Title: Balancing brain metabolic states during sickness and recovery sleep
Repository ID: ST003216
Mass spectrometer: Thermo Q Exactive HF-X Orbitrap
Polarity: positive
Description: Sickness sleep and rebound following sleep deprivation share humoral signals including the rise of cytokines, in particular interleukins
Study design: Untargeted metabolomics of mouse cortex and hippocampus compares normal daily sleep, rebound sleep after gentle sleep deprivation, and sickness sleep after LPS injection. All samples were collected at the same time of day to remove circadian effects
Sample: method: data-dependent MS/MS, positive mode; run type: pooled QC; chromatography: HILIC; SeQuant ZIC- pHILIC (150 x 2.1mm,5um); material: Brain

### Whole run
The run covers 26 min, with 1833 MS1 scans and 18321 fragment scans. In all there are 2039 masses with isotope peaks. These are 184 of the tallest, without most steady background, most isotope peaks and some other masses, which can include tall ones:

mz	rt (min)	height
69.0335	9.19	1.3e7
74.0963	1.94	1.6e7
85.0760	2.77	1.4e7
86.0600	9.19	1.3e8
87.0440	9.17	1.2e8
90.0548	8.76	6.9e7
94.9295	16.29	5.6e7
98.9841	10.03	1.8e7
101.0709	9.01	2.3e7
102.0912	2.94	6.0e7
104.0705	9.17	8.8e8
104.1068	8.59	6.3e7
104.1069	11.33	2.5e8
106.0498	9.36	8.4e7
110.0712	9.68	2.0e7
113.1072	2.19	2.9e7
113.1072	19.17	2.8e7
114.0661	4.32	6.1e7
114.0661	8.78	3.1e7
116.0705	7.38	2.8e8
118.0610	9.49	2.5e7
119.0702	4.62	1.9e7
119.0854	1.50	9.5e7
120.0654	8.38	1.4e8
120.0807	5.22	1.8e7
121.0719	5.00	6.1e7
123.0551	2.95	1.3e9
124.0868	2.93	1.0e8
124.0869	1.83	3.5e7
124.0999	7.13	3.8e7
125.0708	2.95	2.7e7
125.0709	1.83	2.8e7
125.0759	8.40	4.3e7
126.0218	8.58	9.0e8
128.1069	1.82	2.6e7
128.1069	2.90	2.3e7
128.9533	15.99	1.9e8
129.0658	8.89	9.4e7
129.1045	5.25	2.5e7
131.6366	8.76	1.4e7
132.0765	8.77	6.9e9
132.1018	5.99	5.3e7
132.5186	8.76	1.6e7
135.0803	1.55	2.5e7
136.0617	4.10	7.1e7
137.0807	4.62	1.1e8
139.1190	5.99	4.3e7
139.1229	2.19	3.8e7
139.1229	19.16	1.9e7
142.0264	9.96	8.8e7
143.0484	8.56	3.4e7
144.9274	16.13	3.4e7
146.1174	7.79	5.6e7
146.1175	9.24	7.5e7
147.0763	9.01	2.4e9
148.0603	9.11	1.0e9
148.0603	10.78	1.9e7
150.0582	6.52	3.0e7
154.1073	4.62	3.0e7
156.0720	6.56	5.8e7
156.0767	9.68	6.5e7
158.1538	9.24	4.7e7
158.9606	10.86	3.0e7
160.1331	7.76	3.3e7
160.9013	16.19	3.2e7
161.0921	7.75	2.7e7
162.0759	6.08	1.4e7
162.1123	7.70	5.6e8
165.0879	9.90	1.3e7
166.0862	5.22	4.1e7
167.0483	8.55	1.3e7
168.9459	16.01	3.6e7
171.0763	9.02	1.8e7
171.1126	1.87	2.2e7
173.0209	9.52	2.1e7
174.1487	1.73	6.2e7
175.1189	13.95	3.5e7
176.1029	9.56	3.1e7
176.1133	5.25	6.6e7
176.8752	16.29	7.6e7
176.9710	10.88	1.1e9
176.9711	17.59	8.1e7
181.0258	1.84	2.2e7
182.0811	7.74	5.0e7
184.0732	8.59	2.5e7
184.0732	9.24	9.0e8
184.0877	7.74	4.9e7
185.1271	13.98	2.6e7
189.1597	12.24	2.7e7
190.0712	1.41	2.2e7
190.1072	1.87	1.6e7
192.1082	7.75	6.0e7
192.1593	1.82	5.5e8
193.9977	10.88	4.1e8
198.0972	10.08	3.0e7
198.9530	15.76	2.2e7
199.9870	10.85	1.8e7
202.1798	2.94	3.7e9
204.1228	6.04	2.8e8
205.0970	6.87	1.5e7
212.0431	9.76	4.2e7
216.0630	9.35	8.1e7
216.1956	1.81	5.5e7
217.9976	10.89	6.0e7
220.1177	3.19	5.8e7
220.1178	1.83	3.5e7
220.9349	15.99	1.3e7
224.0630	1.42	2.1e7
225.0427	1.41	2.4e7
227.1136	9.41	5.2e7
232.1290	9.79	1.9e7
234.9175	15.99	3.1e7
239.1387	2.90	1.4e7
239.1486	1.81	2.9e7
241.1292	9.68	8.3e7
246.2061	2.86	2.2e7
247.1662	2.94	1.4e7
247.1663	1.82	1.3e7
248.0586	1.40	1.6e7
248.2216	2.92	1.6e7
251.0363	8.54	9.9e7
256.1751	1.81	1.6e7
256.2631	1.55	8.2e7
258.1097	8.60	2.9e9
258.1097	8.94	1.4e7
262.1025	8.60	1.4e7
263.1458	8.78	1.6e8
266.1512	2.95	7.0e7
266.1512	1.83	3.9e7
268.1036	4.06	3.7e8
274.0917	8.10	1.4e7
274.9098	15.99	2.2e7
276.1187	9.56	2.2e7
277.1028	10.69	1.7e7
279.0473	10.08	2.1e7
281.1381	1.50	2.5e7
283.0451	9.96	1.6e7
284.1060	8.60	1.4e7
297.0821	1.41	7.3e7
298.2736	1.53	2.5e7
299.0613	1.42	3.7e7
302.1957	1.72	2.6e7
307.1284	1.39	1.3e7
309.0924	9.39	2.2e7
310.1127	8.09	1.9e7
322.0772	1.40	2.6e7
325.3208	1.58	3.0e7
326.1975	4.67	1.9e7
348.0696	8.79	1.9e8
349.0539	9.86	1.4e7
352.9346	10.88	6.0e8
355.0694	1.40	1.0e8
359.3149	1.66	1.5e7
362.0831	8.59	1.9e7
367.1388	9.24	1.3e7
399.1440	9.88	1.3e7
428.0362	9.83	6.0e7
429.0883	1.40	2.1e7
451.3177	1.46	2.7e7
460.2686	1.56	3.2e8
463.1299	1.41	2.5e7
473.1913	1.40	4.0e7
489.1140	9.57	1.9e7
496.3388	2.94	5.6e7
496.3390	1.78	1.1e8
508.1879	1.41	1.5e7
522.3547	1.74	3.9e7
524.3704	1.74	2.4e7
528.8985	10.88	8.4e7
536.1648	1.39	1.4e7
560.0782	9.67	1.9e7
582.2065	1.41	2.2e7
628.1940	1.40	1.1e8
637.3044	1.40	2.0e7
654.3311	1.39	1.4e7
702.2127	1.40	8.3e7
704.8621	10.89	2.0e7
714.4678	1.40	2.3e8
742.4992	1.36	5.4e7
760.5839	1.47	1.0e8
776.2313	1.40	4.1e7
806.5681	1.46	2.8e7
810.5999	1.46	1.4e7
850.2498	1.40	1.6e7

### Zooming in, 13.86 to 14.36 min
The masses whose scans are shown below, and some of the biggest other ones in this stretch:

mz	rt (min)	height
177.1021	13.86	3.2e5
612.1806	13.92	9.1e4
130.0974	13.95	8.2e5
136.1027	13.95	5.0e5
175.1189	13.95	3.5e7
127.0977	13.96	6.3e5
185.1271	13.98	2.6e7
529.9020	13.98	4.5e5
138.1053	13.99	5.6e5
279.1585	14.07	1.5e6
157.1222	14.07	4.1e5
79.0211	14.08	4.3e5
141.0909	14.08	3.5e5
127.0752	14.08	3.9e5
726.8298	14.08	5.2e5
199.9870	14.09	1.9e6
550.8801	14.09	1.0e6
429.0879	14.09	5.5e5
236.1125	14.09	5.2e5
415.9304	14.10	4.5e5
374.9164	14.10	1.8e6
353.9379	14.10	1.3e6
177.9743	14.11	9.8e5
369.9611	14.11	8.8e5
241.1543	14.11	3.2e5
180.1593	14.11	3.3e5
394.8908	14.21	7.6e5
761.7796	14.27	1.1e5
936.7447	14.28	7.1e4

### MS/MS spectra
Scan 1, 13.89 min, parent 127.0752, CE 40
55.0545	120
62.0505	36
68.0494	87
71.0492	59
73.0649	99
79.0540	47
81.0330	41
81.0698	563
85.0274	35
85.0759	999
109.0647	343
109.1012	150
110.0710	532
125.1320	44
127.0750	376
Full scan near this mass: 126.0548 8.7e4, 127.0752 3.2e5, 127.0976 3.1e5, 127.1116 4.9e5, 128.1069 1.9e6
Likely formula C7H10O2 ([M+H]+, ion C7H11O2+). The spectrum may be mixed.

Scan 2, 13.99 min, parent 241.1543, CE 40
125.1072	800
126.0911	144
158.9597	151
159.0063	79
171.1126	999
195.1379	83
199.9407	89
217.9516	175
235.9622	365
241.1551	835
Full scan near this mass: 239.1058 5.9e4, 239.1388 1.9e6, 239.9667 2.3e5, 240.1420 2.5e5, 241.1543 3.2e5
Ion formula probably C12H21N2O3+.
Assigned peaks:
  241.1551 = C12H21N2O3+ precursor
  171.1126 = C8H15N2O2+ (C4H6O lost)
  126.0911 = C7H12NO+
  125.1072 = C7H13N2+

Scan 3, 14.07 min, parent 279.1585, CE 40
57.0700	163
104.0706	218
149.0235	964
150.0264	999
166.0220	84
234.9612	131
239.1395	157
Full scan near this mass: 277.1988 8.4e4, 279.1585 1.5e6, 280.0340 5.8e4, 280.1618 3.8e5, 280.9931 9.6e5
Ion formula C16H23O4+; adduct and structure open. Some main peaks are unassigned, so the spectrum may be mixed.

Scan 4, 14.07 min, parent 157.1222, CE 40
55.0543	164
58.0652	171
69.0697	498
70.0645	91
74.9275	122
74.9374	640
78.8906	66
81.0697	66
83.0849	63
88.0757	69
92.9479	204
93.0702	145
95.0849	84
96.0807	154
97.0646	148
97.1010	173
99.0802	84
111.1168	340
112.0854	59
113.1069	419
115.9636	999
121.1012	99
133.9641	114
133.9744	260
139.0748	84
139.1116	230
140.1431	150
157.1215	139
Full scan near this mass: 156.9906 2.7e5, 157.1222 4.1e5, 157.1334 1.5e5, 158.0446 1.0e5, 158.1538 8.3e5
Likely formula C9H16O2 ([M+H]+, ion C9H17O2+). Some main peaks are unassigned, so the spectrum may be mixed. The spectrum may be mixed.

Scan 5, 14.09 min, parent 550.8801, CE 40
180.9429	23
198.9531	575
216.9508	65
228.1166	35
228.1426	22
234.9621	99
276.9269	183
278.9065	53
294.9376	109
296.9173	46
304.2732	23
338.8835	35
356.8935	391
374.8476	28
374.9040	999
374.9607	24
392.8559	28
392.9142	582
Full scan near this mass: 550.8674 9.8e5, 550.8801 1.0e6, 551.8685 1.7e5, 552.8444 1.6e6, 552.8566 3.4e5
Reads as inorganic or metal-containing ion.

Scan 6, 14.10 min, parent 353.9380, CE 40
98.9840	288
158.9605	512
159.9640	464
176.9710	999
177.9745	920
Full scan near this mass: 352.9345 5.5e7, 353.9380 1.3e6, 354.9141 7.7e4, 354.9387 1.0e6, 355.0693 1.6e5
Reads as inorganic or metal-containing ion.

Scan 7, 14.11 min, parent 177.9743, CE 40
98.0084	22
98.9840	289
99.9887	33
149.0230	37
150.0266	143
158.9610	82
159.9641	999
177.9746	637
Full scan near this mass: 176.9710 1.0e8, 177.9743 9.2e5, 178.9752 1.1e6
Ion formula CH7O6P2+; adduct and structure open. What was isolated is the M+1 isotope of that ion.

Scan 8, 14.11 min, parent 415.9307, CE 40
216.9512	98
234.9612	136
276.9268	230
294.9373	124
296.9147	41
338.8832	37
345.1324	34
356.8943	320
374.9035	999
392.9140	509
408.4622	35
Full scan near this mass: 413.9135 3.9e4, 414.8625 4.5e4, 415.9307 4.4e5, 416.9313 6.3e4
Reads as inorganic or metal-containing ion.

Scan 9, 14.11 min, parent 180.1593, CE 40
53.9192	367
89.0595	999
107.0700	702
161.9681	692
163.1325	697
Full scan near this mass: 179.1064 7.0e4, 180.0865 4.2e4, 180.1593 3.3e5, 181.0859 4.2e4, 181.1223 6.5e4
Ion formula C8H22NO3+; adduct and structure open.
Assigned peaks:
  163.1325 = C8H19O3+ (NH3 lost)
  107.0700 = C4H11O3+ (C4H11N lost)
  89.0595 = C4H9O2+

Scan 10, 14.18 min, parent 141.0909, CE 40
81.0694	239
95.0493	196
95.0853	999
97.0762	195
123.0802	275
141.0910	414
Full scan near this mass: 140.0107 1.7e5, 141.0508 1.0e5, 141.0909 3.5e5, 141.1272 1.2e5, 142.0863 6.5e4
Ion formula C8H13O2+; adduct and structure open.
Assigned peaks:
  141.0910 = C8H13O2+ precursor
  123.0802 = C8H11O+ (H2O lost)
  95.0853 = C7H11+ (CH2O2 lost)
  95.0493 = C6H7O+ (C2H6O lost)
  81.0694 = C6H9+ (C2H4O2 lost)

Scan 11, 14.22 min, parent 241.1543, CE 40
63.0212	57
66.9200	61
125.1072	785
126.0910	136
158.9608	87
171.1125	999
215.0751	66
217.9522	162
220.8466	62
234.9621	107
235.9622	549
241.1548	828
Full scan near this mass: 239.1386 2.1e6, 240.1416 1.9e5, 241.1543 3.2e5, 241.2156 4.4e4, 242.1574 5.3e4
Ion formula probably C12H21N2O3+.
Assigned peaks:
  241.1548 = C12H21N2O3+ precursor
  171.1125 = C8H15N2O2+ (C4H6O lost)
  126.0910 = C7H12NO+
  125.1072 = C7H13N2+

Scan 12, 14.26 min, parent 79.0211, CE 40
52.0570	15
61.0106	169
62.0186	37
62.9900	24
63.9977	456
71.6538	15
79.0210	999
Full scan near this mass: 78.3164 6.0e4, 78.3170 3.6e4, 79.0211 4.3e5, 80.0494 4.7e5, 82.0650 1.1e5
Tentatively Dimethyl sulfoxide, C[S+](C)[O-] (C2H6OS, [M+H]+).
Chance of each structure for C2H6OS [M+H]+:
  Dimethyl sulfoxide, C[S+](C)[O-] (0.65)
  something else (0.35)
Assigned peaks:
  79.0210 = C2H7OS+ precursor
  62.9900 = CH3OS+ (CH4 lost)
  61.0106 = C2H5S+ (H2O lost)

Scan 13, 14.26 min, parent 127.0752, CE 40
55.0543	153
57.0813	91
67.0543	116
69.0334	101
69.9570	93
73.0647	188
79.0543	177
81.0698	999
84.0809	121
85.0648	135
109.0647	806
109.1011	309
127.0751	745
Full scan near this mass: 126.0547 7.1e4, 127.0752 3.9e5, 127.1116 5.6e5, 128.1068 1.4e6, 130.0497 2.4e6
Precursor loses H2O to 109.0647, CH2O2 to 81.0698. Low-mass fragments fit 109.0647 C7H9O+, 85.0648 C5H9O+, 81.0698 C6H9+, 79.0543 C6H7+, 73.0647 C4H9O+, 69.0334 C4H5O+, 67.0543 C5H7+, 55.0543 C4H7+. The spectrum may be mixed.

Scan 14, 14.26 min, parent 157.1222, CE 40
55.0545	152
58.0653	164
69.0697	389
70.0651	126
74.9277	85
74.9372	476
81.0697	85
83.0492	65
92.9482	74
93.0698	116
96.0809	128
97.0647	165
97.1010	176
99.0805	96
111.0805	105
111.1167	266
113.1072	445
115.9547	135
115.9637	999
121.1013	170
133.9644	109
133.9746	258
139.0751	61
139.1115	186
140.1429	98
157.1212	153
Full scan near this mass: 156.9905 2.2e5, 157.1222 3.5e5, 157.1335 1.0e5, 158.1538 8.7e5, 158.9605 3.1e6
Low-mass fragments fit 139.1115 C9H15O+, 113.1072 C6H13N2+, 111.1167 C8H15+, 111.0805 C7H11O+, 99.0805 C6H11O+, 97.1010 C7H13+, 97.0647 C6H9O+, 96.0809 C6H10N+, 83.0492 C5H7O+, 81.0697 C6H9+, 69.0697 C5H9+, 55.0545 C4H7+. The spectrum may be mixed.

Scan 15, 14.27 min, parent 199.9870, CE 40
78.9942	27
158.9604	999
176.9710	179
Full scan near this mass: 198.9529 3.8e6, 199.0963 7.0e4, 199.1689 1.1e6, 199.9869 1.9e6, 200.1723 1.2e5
Ion formula probably C3H8NO5P2+.
Assigned peaks:
  158.9604 = CH5O5P2+ (C2H3N lost)

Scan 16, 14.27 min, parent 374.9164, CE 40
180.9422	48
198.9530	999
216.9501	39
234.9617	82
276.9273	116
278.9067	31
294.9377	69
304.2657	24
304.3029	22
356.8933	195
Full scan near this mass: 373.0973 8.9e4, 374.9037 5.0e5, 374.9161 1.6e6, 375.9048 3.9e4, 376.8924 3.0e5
Reads as inorganic or metal-containing ion.

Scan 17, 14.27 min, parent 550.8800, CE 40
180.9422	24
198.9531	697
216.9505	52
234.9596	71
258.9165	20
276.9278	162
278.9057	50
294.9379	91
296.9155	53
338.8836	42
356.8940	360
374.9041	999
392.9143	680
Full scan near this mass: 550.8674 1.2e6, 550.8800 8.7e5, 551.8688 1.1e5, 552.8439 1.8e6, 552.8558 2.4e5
Reads as inorganic or metal-containing ion. The spectrum may be mixed.

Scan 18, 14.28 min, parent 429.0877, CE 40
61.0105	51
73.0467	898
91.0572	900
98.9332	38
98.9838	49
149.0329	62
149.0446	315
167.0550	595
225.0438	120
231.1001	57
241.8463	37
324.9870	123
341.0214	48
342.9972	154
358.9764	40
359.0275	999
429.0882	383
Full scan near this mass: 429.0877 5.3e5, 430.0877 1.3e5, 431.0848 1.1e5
Reads as siloxane background ion.

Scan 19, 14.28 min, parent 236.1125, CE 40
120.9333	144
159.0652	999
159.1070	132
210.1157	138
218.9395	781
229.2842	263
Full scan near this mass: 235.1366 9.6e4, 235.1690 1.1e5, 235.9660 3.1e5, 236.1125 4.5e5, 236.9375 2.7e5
Tentatively triacetin, CC(=O)OCC(COC(C)=O)OC(C)=O (C9H14O6, [M+NH4]+). Some main peaks are unassigned, so the spectrum may be mixed.

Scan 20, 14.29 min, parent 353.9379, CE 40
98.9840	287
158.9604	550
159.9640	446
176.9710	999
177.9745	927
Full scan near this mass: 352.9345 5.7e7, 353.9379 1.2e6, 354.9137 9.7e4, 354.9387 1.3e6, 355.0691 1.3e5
Reads as inorganic or metal-containing ion.

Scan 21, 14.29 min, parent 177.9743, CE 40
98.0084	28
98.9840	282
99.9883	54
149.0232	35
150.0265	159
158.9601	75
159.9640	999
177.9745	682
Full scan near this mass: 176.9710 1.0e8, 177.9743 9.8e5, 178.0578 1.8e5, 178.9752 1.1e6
Ion formula CH7O6P2+; adduct and structure open. What was isolated is the M+1 isotope of that ion.

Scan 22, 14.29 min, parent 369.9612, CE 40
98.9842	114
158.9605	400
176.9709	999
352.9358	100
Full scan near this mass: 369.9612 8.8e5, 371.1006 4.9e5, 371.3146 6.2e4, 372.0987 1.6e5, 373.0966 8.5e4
Reads as inorganic or metal-containing ion.

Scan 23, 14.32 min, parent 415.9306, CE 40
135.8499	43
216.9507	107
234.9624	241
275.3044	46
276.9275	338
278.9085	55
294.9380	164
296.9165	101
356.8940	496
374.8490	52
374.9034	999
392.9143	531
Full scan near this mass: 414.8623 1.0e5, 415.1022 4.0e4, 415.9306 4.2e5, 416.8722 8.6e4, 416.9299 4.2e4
Reads as inorganic or metal-containing ion.

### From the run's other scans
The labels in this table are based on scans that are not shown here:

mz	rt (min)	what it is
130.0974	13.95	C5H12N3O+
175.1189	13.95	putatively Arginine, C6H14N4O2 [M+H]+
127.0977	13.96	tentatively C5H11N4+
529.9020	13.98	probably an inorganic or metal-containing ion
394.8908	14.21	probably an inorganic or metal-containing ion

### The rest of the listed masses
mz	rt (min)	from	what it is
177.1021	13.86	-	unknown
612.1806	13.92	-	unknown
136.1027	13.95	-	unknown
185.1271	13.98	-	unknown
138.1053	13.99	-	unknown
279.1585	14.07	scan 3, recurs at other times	probably C16H23O4+ (the spectrum may be mixed) (perhaps background, or a peak's tail)
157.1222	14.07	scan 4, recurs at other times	probably C9H16O2 [M+H]+ (the spectrum may be mixed) (perhaps background, or a peak's tail)
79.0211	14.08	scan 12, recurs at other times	tentatively Dimethyl sulfoxide, C2H6OS [M+H]+, usually a lab contaminant (perhaps background, or a peak's tail)
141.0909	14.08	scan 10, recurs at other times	C8H13O2+ (perhaps background, or a peak's tail)
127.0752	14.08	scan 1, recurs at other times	probably C7H10O2 [M+H]+ (the spectrum may be mixed) (perhaps background, or a peak's tail)
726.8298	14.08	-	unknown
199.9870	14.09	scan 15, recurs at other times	tentatively C3H8NO5P2+ (perhaps background, or a peak's tail)
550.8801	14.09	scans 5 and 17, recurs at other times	probably an inorganic or metal-containing ion (perhaps background, or a peak's tail)
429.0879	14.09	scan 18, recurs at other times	probably a siloxane background ion (perhaps background, or a peak's tail)
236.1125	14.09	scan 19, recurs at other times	tentatively triacetin, C9H14O6 [M+NH4]+ (the spectrum may be mixed) (perhaps background, or a peak's tail)
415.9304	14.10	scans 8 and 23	probably an inorganic or metal-containing ion
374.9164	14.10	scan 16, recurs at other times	probably an inorganic or metal-containing ion (perhaps background, or a peak's tail)
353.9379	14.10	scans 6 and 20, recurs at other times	probably an inorganic or metal-containing ion (perhaps background, or a peak's tail)
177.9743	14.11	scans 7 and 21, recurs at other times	perhaps an isotope peak of CH7O6P2+ (perhaps background, or a peak's tail)
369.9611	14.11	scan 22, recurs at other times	probably an inorganic or metal-containing ion (perhaps background, or a peak's tail)
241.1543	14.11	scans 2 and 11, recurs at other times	tentatively C12H21N2O3+ (perhaps background, or a peak's tail)
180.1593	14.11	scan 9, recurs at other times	C8H22NO3+ (perhaps background, or a peak's tail)
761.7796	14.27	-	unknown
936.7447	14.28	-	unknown